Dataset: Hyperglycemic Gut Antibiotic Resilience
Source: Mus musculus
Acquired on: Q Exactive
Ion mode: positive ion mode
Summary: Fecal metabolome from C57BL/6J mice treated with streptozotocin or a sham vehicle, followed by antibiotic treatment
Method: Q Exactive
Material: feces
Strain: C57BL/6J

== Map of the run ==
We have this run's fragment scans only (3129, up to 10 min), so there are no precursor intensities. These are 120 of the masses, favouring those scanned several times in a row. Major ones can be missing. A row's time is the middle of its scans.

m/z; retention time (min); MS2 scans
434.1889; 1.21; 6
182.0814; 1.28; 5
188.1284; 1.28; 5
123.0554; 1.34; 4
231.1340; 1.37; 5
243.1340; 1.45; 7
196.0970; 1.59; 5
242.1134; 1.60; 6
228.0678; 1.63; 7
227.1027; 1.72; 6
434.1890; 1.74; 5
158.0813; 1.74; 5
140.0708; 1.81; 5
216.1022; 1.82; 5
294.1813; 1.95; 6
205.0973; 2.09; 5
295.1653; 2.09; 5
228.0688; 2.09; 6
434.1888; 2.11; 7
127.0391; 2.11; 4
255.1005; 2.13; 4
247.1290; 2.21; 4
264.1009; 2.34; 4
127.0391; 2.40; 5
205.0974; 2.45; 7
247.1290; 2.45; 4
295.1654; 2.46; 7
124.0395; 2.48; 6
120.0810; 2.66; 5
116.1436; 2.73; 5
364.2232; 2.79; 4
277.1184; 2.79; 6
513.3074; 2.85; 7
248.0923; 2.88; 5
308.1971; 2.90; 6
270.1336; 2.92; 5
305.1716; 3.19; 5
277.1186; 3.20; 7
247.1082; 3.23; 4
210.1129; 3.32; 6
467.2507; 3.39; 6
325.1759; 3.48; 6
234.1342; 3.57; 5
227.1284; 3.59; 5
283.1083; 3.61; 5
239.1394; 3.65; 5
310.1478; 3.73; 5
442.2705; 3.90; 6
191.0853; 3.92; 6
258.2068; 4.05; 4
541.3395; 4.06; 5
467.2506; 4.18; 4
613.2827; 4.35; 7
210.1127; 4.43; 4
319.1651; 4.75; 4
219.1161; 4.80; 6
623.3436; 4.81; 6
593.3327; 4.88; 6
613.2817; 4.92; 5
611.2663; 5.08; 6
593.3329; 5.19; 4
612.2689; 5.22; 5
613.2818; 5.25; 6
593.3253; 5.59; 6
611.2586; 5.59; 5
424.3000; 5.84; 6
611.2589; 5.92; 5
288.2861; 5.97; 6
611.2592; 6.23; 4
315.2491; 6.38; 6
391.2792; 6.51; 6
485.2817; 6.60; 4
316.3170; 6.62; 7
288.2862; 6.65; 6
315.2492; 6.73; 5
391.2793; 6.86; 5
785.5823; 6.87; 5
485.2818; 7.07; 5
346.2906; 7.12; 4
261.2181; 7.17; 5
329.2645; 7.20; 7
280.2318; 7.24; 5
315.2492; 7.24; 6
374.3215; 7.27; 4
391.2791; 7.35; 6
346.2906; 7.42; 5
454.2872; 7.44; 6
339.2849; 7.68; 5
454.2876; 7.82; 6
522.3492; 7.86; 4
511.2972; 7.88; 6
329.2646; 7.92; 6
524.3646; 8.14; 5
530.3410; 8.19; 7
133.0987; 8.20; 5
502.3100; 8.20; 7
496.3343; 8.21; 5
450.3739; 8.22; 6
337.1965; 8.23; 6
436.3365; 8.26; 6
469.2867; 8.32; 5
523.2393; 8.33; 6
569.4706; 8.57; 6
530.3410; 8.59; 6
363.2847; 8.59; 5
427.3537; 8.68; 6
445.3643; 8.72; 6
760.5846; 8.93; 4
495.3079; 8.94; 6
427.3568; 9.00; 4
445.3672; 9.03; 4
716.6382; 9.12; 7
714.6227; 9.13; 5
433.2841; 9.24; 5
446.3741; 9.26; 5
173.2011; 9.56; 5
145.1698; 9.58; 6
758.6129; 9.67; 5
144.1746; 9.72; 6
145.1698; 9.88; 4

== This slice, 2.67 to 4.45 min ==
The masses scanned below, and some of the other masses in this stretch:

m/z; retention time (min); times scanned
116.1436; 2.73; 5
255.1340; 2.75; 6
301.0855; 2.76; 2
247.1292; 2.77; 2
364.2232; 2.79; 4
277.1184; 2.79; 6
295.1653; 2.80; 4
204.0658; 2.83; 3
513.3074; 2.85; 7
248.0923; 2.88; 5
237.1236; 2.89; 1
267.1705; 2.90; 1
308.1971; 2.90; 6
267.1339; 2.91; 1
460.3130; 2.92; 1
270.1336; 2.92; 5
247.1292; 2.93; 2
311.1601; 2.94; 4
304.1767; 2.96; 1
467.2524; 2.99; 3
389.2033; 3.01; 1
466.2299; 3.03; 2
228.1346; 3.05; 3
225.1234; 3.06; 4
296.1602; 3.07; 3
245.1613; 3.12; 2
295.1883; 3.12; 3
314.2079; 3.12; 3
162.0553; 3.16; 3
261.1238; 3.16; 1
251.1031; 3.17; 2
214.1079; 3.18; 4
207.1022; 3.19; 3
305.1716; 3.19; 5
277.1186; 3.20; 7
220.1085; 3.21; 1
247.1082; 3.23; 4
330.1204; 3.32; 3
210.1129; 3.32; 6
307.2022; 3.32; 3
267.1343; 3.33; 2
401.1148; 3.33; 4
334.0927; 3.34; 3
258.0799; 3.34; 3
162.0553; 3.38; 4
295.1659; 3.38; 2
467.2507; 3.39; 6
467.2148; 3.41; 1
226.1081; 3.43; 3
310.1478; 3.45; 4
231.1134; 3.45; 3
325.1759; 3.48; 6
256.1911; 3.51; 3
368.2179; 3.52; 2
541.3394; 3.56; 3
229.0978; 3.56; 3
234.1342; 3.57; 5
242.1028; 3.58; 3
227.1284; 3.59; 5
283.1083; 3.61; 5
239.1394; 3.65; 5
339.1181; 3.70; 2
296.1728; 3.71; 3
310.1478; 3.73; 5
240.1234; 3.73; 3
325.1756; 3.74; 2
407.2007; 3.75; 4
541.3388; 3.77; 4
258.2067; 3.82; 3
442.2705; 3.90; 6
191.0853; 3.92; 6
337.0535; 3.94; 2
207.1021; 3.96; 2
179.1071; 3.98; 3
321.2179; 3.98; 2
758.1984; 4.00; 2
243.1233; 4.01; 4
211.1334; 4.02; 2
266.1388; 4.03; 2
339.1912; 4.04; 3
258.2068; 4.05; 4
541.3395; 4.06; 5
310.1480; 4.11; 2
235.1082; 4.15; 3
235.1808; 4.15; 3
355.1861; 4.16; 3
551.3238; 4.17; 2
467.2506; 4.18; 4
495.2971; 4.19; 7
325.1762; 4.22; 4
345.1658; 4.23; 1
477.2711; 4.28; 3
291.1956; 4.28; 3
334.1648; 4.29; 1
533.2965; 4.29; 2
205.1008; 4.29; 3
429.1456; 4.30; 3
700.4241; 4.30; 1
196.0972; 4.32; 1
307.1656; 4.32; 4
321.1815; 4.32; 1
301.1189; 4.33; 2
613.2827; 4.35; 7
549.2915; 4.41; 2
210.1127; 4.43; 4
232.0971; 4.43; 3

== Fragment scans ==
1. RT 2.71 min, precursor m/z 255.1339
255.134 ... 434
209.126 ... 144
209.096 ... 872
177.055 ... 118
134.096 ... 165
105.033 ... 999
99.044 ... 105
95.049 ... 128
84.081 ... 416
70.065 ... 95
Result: Ion C12H19N2O4+, likely [M+H]+ of C12H18N2O4; structure open. (p = 0.96). Class: Carboxylic acids and derivatives.
Peak assignments:
255.134 = precursor
177.055 = C10H9O3+
134.096 = C9H12N+
105.033 = C7H5O+
99.044 = C5H7O2+
95.049 = C6H7O+
84.081 = C5H10N+
70.065 = C4H8N+

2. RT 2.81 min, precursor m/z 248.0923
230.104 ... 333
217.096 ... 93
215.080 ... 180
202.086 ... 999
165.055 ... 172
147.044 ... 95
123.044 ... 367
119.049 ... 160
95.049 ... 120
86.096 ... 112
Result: Ion C13H14NO4+, likely [M+H]+ of C13H13NO4; structure open. (p = 0.90). Class: Carboxylic acids and derivatives.
Peak assignments:
202.086 = C12H12NO2+ (CH2O2 lost)
165.055 = C9H9O3+ (C4H5NO lost)
147.044 = C9H7O2+
123.044 = C7H7O2+
119.049 = C8H7O+
95.049 = C6H7O+

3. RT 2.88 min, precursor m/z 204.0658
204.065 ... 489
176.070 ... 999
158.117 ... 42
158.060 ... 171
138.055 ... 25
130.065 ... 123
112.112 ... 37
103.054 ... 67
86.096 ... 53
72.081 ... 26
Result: Ion C11H10NO3+, likely [M+H]+ of C11H9NO3; structure open. (p = 0.98). Class: Quinolines and derivatives.
Peak assignments:
204.065 = precursor
176.070 = C10H10NO2+ (CO lost)
158.060 = C10H8NO+ (CH2O2 lost)
130.065 = C9H8N+ (C2H2O3 lost)
103.054 = C8H7+

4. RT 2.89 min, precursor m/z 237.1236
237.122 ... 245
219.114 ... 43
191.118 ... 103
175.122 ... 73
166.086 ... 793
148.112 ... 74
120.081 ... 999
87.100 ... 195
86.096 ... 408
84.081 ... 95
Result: Ion C12H17N2O3+, likely [M+H]+ of C12H16N2O3; structure open. (p = 0.96). Class: Carboxylic acids and derivatives.
Peak assignments:
237.122 = precursor
191.118 = C11H15N2O+ (CH2O2 lost)
175.122 = C11H15N2+ (CH2O3 lost)
166.086 = C9H12NO2+ (C3H5NO lost)
148.112 = C10H14N+ (C2H3NO3 lost)
120.081 = C8H10N+
86.096 = C5H12N+
84.081 = C5H10N+
Ranked candidates for C12H16N2O3 [M+H]+:
Ala-phe, CC(N)C(=O)NC(Cc1ccccc1)C(=O)O 0.29
none of these 0.71

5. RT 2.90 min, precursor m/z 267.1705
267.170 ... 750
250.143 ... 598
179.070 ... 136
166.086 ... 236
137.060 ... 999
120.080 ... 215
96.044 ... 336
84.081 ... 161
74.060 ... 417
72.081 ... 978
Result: Ion formula C14H23N2O3+; adduct and structure open. (p = 0.99). Class: Phenols.
Peak assignments:
267.170 = precursor
250.143 = C14H20NO3+ (NH3 lost)
179.070 = C10H11O3+ (C4H12N2 lost)
166.086 = C9H12NO2+
137.060 = C8H9O2+
120.080 = C8H10N+
96.044 = C5H6NO+
84.081 = C5H10N+
74.060 = C3H8NO+
72.081 = C4H10N+

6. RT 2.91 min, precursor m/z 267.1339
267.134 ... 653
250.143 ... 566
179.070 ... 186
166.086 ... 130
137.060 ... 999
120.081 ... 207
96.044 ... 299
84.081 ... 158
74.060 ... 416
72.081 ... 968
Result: Ion C13H19N2O4+, likely [M+H]+ of C13H18N2O4; structure open. (p = 0.96). Class: Carboxylic acids and derivatives.
Peak assignments:
267.134 = precursor
179.070 = C10H11O3+ (C3H8N2O lost)
166.086 = C9H12NO2+
137.060 = C8H9O2+
120.081 = C8H10N+
96.044 = C5H6NO+
84.081 = C5H10N+
74.060 = C3H8NO+
72.081 = C4H10N+

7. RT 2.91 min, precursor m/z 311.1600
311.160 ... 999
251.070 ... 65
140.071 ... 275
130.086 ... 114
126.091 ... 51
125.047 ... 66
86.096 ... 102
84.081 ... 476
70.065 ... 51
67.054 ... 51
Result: Ion C15H23N2O5+, likely [M+H]+ of C15H22N2O5; structure open. (p = 0.96). Class: Carboxylic acids and derivatives.
Peak assignments:
311.160 = precursor
140.071 = C7H10NO2+
130.086 = C6H12NO2+
126.091 = C7H12NO+
125.047 = C6H7NO2+•
86.096 = C5H12N+
84.081 = C5H10N+
70.065 = C4H8N+
67.054 = C5H7+
Ranked candidates for C15H22N2O5 [M+H]+:
COc1cn(CCCCC(NC(C)=O)C(=O)O)c(C)cc1=O (in silico) 0.07
CCc1c(O)c(=O)ccn1CCCCC(NC(C)=O)C(=O)O (in silico) 0.03
none of these 0.90

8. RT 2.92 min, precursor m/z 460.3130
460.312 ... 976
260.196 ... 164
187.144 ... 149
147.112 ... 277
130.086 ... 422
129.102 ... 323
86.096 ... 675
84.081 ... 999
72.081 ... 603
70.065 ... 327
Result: Ion C21H42N5O6+, likely [M+H]+ of C21H41N5O6; structure open. (p = 0.99). Class: Polypeptides.
Peak assignments:
460.312 = precursor
260.196 = C12H26N3O3+
187.144 = C9H19N2O2+
147.112 = C6H15N2O2+
130.086 = C6H12NO2+
129.102 = C6H13N2O+
86.096 = C5H12N+
84.081 = C5H10N+
72.081 = C4H10N+
70.065 = C4H8N+

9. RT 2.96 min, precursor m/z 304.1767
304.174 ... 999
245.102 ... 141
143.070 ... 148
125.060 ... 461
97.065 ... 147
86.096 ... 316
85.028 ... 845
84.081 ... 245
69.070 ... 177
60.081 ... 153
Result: Fragments are those of a acylcarnitine. Mass fits CAR 7:1;O2, C14H25NO6, as [M+H]+.
Peak assignments:
304.174 = precursor
245.102 = C11H17O6+ (C3H9N lost)
143.070 = C7H11O3+
125.060 = C7H9O2+
97.065 = C6H9O+
86.096 = C5H12N+
85.028 = C4H5O2+
84.081 = C5H10N+
69.070 = C5H9+
60.081 = C3H10N+

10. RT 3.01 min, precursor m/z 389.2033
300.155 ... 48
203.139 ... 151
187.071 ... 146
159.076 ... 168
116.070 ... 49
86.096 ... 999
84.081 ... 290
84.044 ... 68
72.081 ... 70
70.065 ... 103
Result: Ion C16H29N4O7+, likely [M+H]+ of C16H28N4O7; structure open. (p = 0.97).
Peak assignments:
300.155 = C13H22N3O5+ (C3H7NO2 lost)
203.139 = C9H19N2O3+
187.071 = C7H11N2O4+
159.076 = C6H11N2O3+
116.070 = C5H10NO2+
86.096 = C5H12N+
84.081 = C5H10N+
84.044 = C4H6NO+
72.081 = C4H10N+
70.065 = C4H8N+

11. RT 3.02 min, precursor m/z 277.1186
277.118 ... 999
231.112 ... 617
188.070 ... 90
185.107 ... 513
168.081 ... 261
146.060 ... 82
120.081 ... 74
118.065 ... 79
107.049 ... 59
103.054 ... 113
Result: Ion C14H17N2O4+, likely [M+H]+ of C14H16N2O4; structure open. (p = 0.95). Class: Carboxylic acids and derivatives.
Peak assignments:
277.118 = precursor
231.112 = C13H15N2O2+ (CH2O2 lost)
188.070 = C11H10NO2+ (C3H7NO2 lost)
185.107 = C12H13N2+ (C2H4O4 lost)
168.081 = C12H10N+
146.060 = C9H8NO+
120.081 = C8H10N+
118.065 = C8H8N+
107.049 = C7H7O+
103.054 = C8H7+
Ranked candidates for C14H16N2O4 [M+H]+:
N#CCCC(NC(Cc1ccccc1)C(=O)O)C(=O)O (in silico) 0.09
2-(1-carboxyethylamino)-3-(1H-indol-3-yl)propanoic acid, CC(NC(Cc1c[nH]c2ccccc12)C(=O)O)C(=O)O 0.04
none of these 0.87

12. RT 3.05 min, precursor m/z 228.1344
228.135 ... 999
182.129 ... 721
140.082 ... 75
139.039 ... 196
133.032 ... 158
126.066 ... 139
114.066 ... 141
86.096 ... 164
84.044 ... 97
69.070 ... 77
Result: Ion C10H18N3O3+, likely [M+H]+ of C10H17N3O3; structure open. (p = 0.78). Class: Carboxylic acids and derivatives.
Peak assignments:
228.135 = precursor
182.129 = C9H16N3O+ (CH2O2 lost)
140.082 = C6H10N3O+ (C4H8O2 lost)
139.039 = C7H7O3+ (C3H11N3 lost)
126.066 = C5H8N3O+
114.066 = C4H8N3O+
86.096 = C5H12N+
84.044 = C4H6NO+
69.070 = C5H9+

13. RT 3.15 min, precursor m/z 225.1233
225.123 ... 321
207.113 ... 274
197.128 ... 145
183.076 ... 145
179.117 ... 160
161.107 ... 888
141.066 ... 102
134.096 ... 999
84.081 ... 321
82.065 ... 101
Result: Ion formula C11H17N2O3+; adduct and structure open. (p = 0.97).
Peak assignments:
225.123 = precursor
207.113 = C11H15N2O2+ (H2O lost)
197.128 = C10H17N2O2+ (CO lost)
183.076 = C8H11N2O3+ (C3H6 lost)
179.117 = C10H15N2O+ (CH2O2 lost)
161.107 = C10H13N2+ (CH2O2 + H2O lost)
141.066 = C6H9N2O2+ (C5H8O lost)
134.096 = C9H12N+ (C2H5NO3 lost)
84.081 = C5H10N+
82.065 = C5H8N+

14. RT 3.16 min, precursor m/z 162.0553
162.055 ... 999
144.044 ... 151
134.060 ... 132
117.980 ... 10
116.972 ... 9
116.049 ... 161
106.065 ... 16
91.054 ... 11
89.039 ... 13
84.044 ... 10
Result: Ion formula C9H8NO2+; adduct and structure open. (p = 1.00). Class: Quinolines and derivatives.
Peak assignments:
162.055 = precursor
144.044 = C9H6NO+ (H2O lost)
134.060 = C8H8NO+ (CO lost)
116.049 = C8H6N+ (CH2O2 lost)
106.065 = C7H8N+ (C2O2 lost)
91.054 = C7H7+ (C2HNO2 lost)
89.039 = C7H5+ (C2H3NO2 lost)

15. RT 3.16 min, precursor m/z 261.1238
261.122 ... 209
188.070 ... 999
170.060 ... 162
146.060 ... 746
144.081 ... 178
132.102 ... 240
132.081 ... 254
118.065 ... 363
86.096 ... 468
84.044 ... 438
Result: Ion formula C14H17N2O3+; adduct and structure open. (p = 0.99).
Peak assignments:
261.122 = precursor
188.070 = C11H10NO2+ (C3H7NO lost)
170.060 = C11H8NO+ (C3H9NO2 lost)
146.060 = C9H8NO+
144.081 = C10H10N+
132.081 = C9H10N+
118.065 = C8H8N+
86.096 = C5H12N+
84.044 = C4H6NO+

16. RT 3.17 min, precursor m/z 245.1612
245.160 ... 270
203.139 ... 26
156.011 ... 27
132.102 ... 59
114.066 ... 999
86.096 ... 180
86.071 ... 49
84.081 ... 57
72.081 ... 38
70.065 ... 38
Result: Comes out with scan 12, and the two masses fit one molecule, C10H17N3O3, as [M+H]+ there and [M+NH4]+ here. The ion is then C10H21N4O3+.
Peak assignments:
245.160 = precursor
132.102 = C6H14NO2+
114.066 = C4H8N3O+
86.096 = C5H12N+
86.071 = C3H8N3+
84.081 = C5H10N+
Ranked candidates for C10H20N4O3 [M+H]+:
CCC(C)C(NC(=O)CN(C)C(=N)N)C(=O)O 0.11
CC(C)CC(NC(=O)CN(C)C(=N)N)C(=O)O 0.10
none of these 0.79

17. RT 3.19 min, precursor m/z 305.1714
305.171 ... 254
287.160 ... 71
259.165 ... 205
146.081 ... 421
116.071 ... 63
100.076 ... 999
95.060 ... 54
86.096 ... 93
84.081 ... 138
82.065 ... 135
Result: Ion C13H25N2O6+, likely [M+H]+ of C13H24N2O6; structure open. (p = 0.99). Class: Carboxylic acids and derivatives.
Peak assignments:
305.171 = precursor
287.160 = C13H23N2O5+ (H2O lost)
259.165 = C12H23N2O4+ (CH2O2 lost)
146.081 = C6H12NO3+
116.071 = C5H10NO2+
100.076 = C5H10NO+
95.060 = C5H7N2+
86.096 = C5H12N+
84.081 = C5H10N+
82.065 = C5H8N+
Ranked candidates for C13H24N2O6 [M+H]+:
CCC(C)C(NC(=O)C(NC(C)C(=O)O)C(C)O)C(=O)O (in silico) 0.05
CCC(C)C(NC(=O)C(C)NC(C(=O)O)C(C)O)C(=O)O (in silico) 0.05
none of these 0.90

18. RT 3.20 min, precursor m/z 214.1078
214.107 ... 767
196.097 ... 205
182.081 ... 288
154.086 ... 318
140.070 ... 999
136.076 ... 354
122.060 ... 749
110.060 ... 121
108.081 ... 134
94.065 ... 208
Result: Ion C10H16NO4+, likely [M+H]+ of C10H15NO4; structure open. (p = 0.89).
Peak assignments:
214.107 = precursor
196.097 = C10H14NO3+ (H2O lost)
182.081 = C9H12NO3+ (CH4O lost)
154.086 = C8H12NO2+ (C2H4O2 lost)
140.070 = C7H10NO2+ (C3H6O2 lost)
136.076 = C8H10NO+ (C2H6O3 lost)
122.060 = C7H8NO+ (C3H8O3 lost)
110.060 = C6H8NO+
108.081 = C7H10N+
94.065 = C6H8N+

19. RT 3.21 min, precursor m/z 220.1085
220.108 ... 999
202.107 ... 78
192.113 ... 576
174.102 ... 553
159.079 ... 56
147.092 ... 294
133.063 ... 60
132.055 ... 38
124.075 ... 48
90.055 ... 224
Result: Ion C11H14N3O2+, likely [M+H]+ of C11H13N3O2; structure open. (p = 0.99).
Peak assignments:
220.108 = precursor
192.113 = C10H14N3O+ (CO lost)
174.102 = C10H12N3+ (CH2O2 lost)
147.092 = C9H11N2+ (C2H3NO2 lost)
133.063 = C7H7N3+•
132.055 = C7H6N3+ (C4H8O2 lost)
124.075 = C7H10NO+ (C4H4N2O lost)
90.055 = C3H8NO2+

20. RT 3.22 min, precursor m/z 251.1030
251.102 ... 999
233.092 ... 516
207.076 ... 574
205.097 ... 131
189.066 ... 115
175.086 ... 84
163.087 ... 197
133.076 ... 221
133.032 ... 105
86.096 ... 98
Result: Ion formula C12H15N2O4+; adduct and structure open. (p = 1.00).
Peak assignments:
251.102 = precursor
233.092 = C12H13N2O3+ (H2O lost)
207.076 = C10H11N2O3+ (C2H4O lost)
205.097 = C11H13N2O2+ (CH2O2 lost)
189.066 = C10H9N2O2+ (C2H6O2 lost)
175.086 = C10H11N2O+ (C2H4O3 lost)
163.087 = C9H11N2O+ (C3H4O3 lost)
133.076 = C8H9N2+

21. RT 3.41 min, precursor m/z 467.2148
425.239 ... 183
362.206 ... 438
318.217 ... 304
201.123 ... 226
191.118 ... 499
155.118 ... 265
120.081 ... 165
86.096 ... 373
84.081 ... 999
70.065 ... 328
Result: By mass alone: 120.081 C8H10N+, 86.096 C5H12N+, 84.081 C5H10N+, 70.065 C4H8N+. Commonly read as 120.081 (phenylalanine immonium), 86.096 (leucine or isoleucine immonium), 84.081 (lysine or pipecolate immonium), though other structures fit. No confident formula. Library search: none.

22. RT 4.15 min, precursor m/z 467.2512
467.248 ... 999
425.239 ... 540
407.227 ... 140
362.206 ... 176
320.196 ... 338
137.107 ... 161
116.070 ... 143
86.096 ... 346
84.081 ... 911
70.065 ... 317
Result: Best ion formula, uncertain: C22H35N4O7+. (p = 0.86). Class: Carboxylic acids and derivatives.
Peak assignments:
467.248 = precursor
425.239 = C20H33N4O6+ (C2H2O lost)
407.227 = C20H31N4O5+ (C2H4O2 lost)
362.206 = C19H28N3O4+
320.196 = C17H26N3O3+
137.107 = C8H13N2+
116.070 = C5H10NO2+
86.096 = C5H12N+
84.081 = C5H10N+
70.065 = C4H8N+

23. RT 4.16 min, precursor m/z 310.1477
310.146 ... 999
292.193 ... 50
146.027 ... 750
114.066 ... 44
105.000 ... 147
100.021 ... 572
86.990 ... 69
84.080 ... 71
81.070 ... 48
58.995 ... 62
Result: By mass alone: 84.080 C5H10N+, 81.070 C6H9+. Ranked ion formulas (unconfirmed): C16H24NO3S+ 0.44. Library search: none.

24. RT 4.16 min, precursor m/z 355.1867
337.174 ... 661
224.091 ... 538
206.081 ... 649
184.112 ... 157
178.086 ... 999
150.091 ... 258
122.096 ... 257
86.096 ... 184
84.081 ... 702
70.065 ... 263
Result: Ion C17H27N2O6+, likely [M+H]+ of C17H26N2O6; structure open. (p = 0.89). Class: Carboxylic acids and derivatives.
Peak assignments:
337.174 = C17H25N2O5+ (H2O lost)
224.091 = C11H14NO4+
206.081 = C11H12NO3+
184.112 = C13H14N+
178.086 = C10H12NO2+
150.091 = C9H12NO+
122.096 = C8H12N+
86.096 = C5H12N+
84.081 = C5H10N+
70.065 = C4H8N+

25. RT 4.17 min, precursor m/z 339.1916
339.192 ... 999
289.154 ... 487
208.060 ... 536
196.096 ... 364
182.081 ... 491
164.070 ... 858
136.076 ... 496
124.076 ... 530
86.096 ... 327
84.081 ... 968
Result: Ranked ion formulas (unconfirmed): C17H27N2O5+ 0.51. Under C17H27N2O5+: peaks explained: 289.154 C16H21N2O3+, 208.060 C10H10NO4+, 196.096 C10H14NO3+, 182.081 C9H12NO3+, 164.070 C9H10NO2+, 136.076 C8H10NO+, 124.076 C7H10NO+, 86.096 C5H12N+, 84.081 C5H10N+. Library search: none.

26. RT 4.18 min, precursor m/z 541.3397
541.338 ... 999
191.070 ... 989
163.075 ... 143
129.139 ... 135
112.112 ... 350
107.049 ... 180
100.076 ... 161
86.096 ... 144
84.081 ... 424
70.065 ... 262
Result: Ion C30H45N4O5+, likely [M+H]+ of C30H44N4O5; structure open. (p = 0.87).
Peak assignments:
541.338 = precursor
191.070 = C11H11O3+
163.075 = C10H11O2+
129.139 = C7H17N2+
112.112 = C7H14N+
107.049 = C7H7O+
100.076 = C5H10NO+
86.096 = C5H12N+
84.081 = C5H10N+
70.065 = C4H8N+
Ranked candidates for C30H44N4O5 [M+H]+:
COc1ccc(C=CC(=O)NCCCNCCCCNCCCNC(=O)CCc2ccc(O)cc2)cc1OC (in silico) 0.06
COc1ccc(C=CC(=O)NCCCNCCCCN(CCCN)C(=O)CCc2ccc(O)cc2)cc1OC (in silico) 0.04
none of these 0.90

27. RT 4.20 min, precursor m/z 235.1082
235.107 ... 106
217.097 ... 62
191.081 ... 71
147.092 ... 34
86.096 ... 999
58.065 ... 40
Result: Best ion formula, uncertain: C12H15N2O3+. This spectrum alone may not be enough to confirm it.

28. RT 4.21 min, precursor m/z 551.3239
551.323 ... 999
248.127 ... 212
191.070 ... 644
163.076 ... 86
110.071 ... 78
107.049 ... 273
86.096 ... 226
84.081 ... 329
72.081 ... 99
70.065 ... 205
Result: By mass alone: 86.096 C5H12N+, 84.081 C5H10N+, 72.081 C4H10N+, 70.065 C4H8N+. Commonly read as 86.096 (leucine or isoleucine immonium), 84.081 (lysine or pipecolate immonium), 70.065 (proline immonium), though other structures fit. No confident formula. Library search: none.

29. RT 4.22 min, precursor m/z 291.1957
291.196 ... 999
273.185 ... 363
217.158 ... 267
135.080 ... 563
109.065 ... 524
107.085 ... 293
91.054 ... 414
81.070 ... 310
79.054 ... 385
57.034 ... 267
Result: Mass differences fit H2O to 273.185. By mass alone: 107.085 C8H11+, 91.054 C7H7+, 81.070 C6H9+, 79.054 C6H7+, 57.034 C3H5O+. Commonly read as 91.054 (benzyl or tropylium), though other structures fit. No confident formula. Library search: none.

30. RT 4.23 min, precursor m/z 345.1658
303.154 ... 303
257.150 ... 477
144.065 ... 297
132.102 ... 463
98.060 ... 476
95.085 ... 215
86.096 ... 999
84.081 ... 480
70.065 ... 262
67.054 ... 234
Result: Mass differences fit C2H2O to 303.154. By mass alone: 144.065 C6H10NO3+, 95.085 C7H11+, 86.096 C5H12N+, 84.081 C5H10N+, 70.065 C4H8N+, 67.054 C5H7+. Commonly read as 86.096 (leucine or isoleucine immonium), 84.081 (lysine or pipecolate immonium), 70.065 (proline immonium), though other structures fit. Ranked ion formulas (unconfirmed): C15H25N2O7+ 0.27. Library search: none.

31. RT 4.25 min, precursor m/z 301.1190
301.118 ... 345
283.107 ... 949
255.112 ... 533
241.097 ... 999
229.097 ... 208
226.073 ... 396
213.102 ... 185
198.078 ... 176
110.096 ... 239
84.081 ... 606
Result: Ion C16H17N2O4+, likely [M+H]+ of C16H16N2O4; structure open. (p = 0.82).
Peak assignments:
301.118 = precursor
283.107 = C16H15N2O3+ (H2O lost)
255.112 = C15H15N2O2+ (CH2O2 lost)
241.097 = C14H13N2O2+ (C2H4O2 lost)
229.097 = C13H13N2O2+ (C3H4O2 lost)
226.073 = C13H10N2O2+•
213.102 = C13H13N2O+ (C3H4O3 lost)
198.078 = C12H10N2O+•
110.096 = C7H12N+
84.081 = C5H10N+

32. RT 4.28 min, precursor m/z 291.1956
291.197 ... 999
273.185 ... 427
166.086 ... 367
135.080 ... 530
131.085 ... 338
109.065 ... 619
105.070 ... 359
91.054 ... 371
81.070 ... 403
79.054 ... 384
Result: Mass differences fit H2O to 273.185. By mass alone: 131.085 C10H11+, 105.070 C8H9+, 91.054 C7H7+, 81.070 C6H9+, 79.054 C6H7+. Commonly read as 91.054 (benzyl or tropylium), though other structures fit. No confident formula. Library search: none.

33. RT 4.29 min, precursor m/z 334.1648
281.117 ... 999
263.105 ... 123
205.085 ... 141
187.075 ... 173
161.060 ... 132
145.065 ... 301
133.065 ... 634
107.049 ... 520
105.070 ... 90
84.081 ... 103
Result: Ion C18H24NO5+, likely [M+NH4]+ of C18H20O5; structure open. (p = 0.98).
Peak assignments:
281.117 = C18H17O3+ (2 H2O + NH3 lost)
263.105 = C18H15O2+
205.085 = C12H13O3+
187.075 = C12H11O2+
161.060 = C10H9O2+
145.065 = C10H9O+
133.065 = C9H9O+
107.049 = C7H7O+
105.070 = C8H9+

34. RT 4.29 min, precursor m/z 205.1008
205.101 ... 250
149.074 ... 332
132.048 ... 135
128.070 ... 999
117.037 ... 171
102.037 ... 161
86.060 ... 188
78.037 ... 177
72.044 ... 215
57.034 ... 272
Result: Ion C8H17N2O2S+, likely [M+H]+ of C8H16N2O2S; structure open. (p = 0.95). Class: Carboxylic acids and derivatives.
Peak assignments:
205.101 = precursor
149.074 = C5H13N2OS+ (C3H4O lost)
132.048 = C5H10NOS+ (C3H7NO lost)
128.070 = C6H10NO2+ (C2H7NS lost)
117.037 = C5H9OS+ (C3H8N2O lost)
102.037 = C4H8NS+
86.060 = C4H8NO+
78.037 = C2H8NS+
72.044 = C3H6NO+
57.034 = C3H5O+
Ranked candidates for C8H16N2O2S [M+H]+:
CCC(=O)NCCC(=O)NCCS (in silico) 0.10
none of these 0.90

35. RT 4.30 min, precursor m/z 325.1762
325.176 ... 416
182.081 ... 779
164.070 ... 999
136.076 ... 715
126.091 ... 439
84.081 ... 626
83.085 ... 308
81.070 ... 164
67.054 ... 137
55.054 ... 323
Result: Best ion formula, uncertain: C16H25N2O5+. Another ion of the same compound would help confirm this. (p = 0.67).
Peak assignments:
325.176 = precursor
182.081 = C9H12NO3+
164.070 = C9H10NO2+
136.076 = C8H10NO+
126.091 = C7H12NO+
84.081 = C5H10N+
83.085 = C6H11+
81.070 = C6H9+
67.054 = C5H7+
55.054 = C4H7+

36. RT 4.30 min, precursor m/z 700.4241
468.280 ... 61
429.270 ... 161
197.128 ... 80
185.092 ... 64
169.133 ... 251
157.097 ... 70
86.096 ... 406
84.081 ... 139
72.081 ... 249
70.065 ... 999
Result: Ion C32H58N7O10+, likely [M+H]+ of C32H57N7O10; structure open. (p = 0.97).
Peak assignments:
197.128 = C10H17N2O2+
185.092 = C8H13N2O3+
169.133 = C9H17N2O+
157.097 = C7H13N2O2+
86.096 = C5H12N+
84.081 = C5H10N+
72.081 = C4H10N+
70.065 = C4H8N+

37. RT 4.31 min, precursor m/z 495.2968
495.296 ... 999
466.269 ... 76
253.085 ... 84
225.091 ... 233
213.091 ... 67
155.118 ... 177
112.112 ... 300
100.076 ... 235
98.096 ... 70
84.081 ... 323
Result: Ion C28H39N4O4+, likely [M+H]+ of C28H38N4O4; structure open. (p = 0.97). Class: Macrolactams.
Peak assignments:
495.296 = precursor
466.269 = C27H36N3O4+ (CH3N lost)
253.085 = C16H13O3+
225.091 = C15H13O2+
213.091 = C14H13O2+
155.118 = C8H15N2O+
112.112 = C7H14N+
100.076 = C5H10NO+
98.096 = C6H12N+
84.081 = C5H10N+
Ranked candidates for C28H38N4O4 [M+H]+:
O=C1CC2NCCCNCCCCN(CCCN1)C(=O)CCc1ccc(O)c(c1)Oc1ccc2cc1 (in silico) 0.17
O=C1CC2NCCCNCCCCN(CCCN1)C(=O)C(Cc1ccc(O)cc1)c1cc2ccc1O (in silico) 0.03
none of these 0.80

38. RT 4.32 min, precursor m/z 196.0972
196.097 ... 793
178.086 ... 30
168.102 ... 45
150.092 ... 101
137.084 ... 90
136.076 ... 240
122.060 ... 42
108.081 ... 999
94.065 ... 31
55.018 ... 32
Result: Ion formula C10H14NO3+; adduct and structure open. (p = 1.00).
Peak assignments:
196.097 = precursor
168.102 = C9H14NO2+ (CO lost)
150.092 = C9H12NO+ (CH2O2 lost)
136.076 = C8H10NO+ (C2H4O2 lost)
122.060 = C7H8NO+ (C3H6O2 lost)
108.081 = C7H10N+ (C3H4O3 lost)

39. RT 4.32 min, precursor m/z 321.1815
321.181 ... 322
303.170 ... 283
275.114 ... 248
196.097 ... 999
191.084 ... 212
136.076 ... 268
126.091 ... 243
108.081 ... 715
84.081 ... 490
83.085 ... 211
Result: Best ion formula, uncertain: C17H25N2O4+. Another ion of the same compound would help confirm this. (p = 0.66).
Peak assignments:
321.181 = precursor
303.170 = C17H23N2O3+ (H2O lost)
275.114 = C15H17NO4+•
196.097 = C10H14NO3+
191.084 = C15H11+
136.076 = C8H10NO+
126.091 = C7H12NO+
108.081 = C7H10N+
84.081 = C5H10N+
83.085 = C6H11+

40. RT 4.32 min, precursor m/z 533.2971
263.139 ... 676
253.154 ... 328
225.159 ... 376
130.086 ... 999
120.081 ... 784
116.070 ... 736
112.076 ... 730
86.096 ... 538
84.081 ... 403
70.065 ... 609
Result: Ion C27H41N4O7+, likely [M+H]+ of C27H40N4O7; structure open. (p = 0.96).
Peak assignments:
263.139 = C14H19N2O3+
253.154 = C13H21N2O3+
225.159 = C12H21N2O2+
130.086 = C6H12NO2+
120.081 = C8H10N+
116.070 = C5H10NO2+
112.076 = C6H10NO+
86.096 = C5H12N+
84.081 = C5H10N+
70.065 = C4H8N+

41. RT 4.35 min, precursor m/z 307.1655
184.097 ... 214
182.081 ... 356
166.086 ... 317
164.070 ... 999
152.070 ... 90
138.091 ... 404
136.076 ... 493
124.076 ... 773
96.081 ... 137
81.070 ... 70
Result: Best ion formula, uncertain: C16H23N2O4+. (p = 0.72).
Peak assignments:
184.097 = C9H14NO3+
182.081 = C9H12NO3+
166.086 = C9H12NO2+
164.070 = C9H10NO2+
152.070 = C8H10NO2+
138.091 = C8H12NO+
136.076 = C8H10NO+
124.076 = C7H10NO+
96.081 = C6H10N+
81.070 = C6H9+

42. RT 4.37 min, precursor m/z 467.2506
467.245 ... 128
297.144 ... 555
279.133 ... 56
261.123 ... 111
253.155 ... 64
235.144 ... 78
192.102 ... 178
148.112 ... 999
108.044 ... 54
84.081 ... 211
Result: Best ion formula, uncertain: C22H35N4O7+. (p = 0.74). Class: Carboxylic acids and derivatives.
Peak assignments:
467.245 = precursor
297.144 = C14H21N2O5+
279.133 = C14H19N2O4+
261.123 = C14H17N2O3+
253.155 = C13H21N2O3+
235.144 = C13H19N2O2+
192.102 = C11H14NO2+
148.112 = C10H14N+
108.044 = C6H6NO+
84.081 = C5H10N+

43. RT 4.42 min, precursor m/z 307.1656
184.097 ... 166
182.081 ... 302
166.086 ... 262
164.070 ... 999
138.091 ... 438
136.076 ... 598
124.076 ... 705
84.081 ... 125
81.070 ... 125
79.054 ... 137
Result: Best ion formula, uncertain: C16H23N2O4+. (p = 0.72).
Peak assignments:
184.097 = C9H14NO3+
182.081 = C9H12NO3+
166.086 = C9H12NO2+
164.070 = C9H10NO2+
138.091 = C8H12NO+
136.076 = C8H10NO+
124.076 = C7H10NO+
84.081 = C5H10N+
81.070 = C6H9+
79.054 = C6H7+

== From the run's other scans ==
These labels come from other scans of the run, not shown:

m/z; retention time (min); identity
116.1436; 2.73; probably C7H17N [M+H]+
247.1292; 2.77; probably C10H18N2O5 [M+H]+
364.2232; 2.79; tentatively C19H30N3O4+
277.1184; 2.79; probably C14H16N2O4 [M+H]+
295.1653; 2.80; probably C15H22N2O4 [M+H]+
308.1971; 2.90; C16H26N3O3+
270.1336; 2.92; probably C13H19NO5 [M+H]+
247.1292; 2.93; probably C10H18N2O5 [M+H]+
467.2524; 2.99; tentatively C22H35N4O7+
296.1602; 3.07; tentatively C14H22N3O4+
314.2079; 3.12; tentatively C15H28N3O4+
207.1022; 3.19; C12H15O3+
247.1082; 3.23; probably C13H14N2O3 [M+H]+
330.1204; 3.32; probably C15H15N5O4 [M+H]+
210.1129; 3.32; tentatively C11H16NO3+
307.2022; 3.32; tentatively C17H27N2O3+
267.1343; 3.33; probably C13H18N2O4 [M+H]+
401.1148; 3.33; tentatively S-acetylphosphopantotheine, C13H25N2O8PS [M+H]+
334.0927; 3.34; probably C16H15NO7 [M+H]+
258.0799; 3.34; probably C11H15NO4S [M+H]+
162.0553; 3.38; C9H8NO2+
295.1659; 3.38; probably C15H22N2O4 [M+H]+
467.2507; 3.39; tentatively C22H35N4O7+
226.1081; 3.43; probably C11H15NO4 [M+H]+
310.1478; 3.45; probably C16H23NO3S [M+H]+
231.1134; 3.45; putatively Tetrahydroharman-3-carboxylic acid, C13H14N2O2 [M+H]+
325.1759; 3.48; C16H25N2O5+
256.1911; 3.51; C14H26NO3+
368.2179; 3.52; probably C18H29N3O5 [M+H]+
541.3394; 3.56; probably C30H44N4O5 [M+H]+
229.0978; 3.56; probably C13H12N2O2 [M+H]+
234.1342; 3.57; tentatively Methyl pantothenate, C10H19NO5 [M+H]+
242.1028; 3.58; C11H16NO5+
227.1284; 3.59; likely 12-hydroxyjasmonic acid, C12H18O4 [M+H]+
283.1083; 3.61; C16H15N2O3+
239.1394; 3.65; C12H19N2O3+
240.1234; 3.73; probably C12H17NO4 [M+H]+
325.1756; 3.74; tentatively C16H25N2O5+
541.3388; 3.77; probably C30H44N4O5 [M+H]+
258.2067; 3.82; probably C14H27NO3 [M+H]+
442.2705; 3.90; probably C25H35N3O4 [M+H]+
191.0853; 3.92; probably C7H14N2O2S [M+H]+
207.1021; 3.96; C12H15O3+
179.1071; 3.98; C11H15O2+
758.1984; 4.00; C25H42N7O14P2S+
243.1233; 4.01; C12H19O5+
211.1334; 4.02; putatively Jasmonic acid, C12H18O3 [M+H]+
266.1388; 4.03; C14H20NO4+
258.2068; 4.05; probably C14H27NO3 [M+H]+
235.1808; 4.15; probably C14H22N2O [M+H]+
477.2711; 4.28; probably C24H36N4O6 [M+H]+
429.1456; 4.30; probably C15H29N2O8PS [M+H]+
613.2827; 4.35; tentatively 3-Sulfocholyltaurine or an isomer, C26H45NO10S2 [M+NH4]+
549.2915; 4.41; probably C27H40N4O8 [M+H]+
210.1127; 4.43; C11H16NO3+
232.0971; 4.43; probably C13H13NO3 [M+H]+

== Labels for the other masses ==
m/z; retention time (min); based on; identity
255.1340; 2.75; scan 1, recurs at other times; probably C12H18N2O4 [M+H]+ (perhaps background, or a peak's tail)
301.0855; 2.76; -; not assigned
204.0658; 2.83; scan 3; probably C11H9NO3 [M+H]+
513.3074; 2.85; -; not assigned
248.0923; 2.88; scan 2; probably C13H13NO4 [M+H]+
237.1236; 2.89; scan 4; probably C12H16N2O3 [M+H]+
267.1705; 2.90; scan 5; C14H23N2O3+
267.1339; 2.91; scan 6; probably C13H18N2O4 [M+H]+
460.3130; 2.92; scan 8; probably C21H41N5O6 [M+H]+
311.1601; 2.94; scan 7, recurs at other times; probably C15H22N2O5 [M+H]+ (perhaps background, or a peak's tail)
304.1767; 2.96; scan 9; CAR 7:1;O2, C14H25NO6 [M+H]+
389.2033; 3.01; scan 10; probably C16H28N4O7 [M+H]+
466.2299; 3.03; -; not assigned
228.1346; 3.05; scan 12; probably C10H17N3O3 [M+H]+
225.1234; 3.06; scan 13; C11H17N2O3+
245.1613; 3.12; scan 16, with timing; probably [M+NH4]+ of the molecule that gives 228.1346 (C10H17N3O3)
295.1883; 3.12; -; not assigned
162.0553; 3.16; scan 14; C9H8NO2+
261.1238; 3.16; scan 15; C14H17N2O3+
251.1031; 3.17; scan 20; C12H15N2O4+
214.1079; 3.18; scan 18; probably C10H15NO4 [M+H]+
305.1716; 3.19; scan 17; probably C13H24N2O6 [M+H]+
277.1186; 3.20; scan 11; probably C14H16N2O4 [M+H]+
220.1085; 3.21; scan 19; probably C11H13N3O2 [M+H]+
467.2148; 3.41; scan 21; not assigned
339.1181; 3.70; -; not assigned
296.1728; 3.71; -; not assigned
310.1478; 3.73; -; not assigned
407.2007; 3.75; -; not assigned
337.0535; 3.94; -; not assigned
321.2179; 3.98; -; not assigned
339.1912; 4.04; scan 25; not assigned
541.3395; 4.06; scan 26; probably C30H44N4O5 [M+H]+
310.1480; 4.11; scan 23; not assigned
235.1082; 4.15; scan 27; tentatively C12H15N2O3+
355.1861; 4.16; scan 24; probably C17H26N2O6 [M+H]+
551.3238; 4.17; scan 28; not assigned
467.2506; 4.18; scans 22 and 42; tentatively C22H35N4O7+
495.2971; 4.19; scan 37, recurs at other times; probably C28H38N4O4 [M+H]+ (perhaps background, or a peak's tail)
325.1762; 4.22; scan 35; tentatively C16H25N2O5+
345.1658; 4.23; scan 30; not assigned
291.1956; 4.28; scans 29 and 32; not assigned
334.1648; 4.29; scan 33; probably C18H20O5 [M+NH4]+
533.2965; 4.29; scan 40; probably C27H40N4O7 [M+H]+
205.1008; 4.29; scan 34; probably C8H16N2O2S [M+H]+
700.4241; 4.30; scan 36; probably C32H57N7O10 [M+H]+
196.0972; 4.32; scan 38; C10H14NO3+
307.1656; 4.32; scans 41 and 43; tentatively C16H23N2O4+
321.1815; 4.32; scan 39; tentatively C17H25N2O4+
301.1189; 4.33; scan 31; probably C16H16N2O4 [M+H]+

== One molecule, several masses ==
- At 3.05 min, 2 masses probably come from one molecule, C10H17N3O3: 228.1346 [M+H]+ and 245.1613 [M+NH4]+.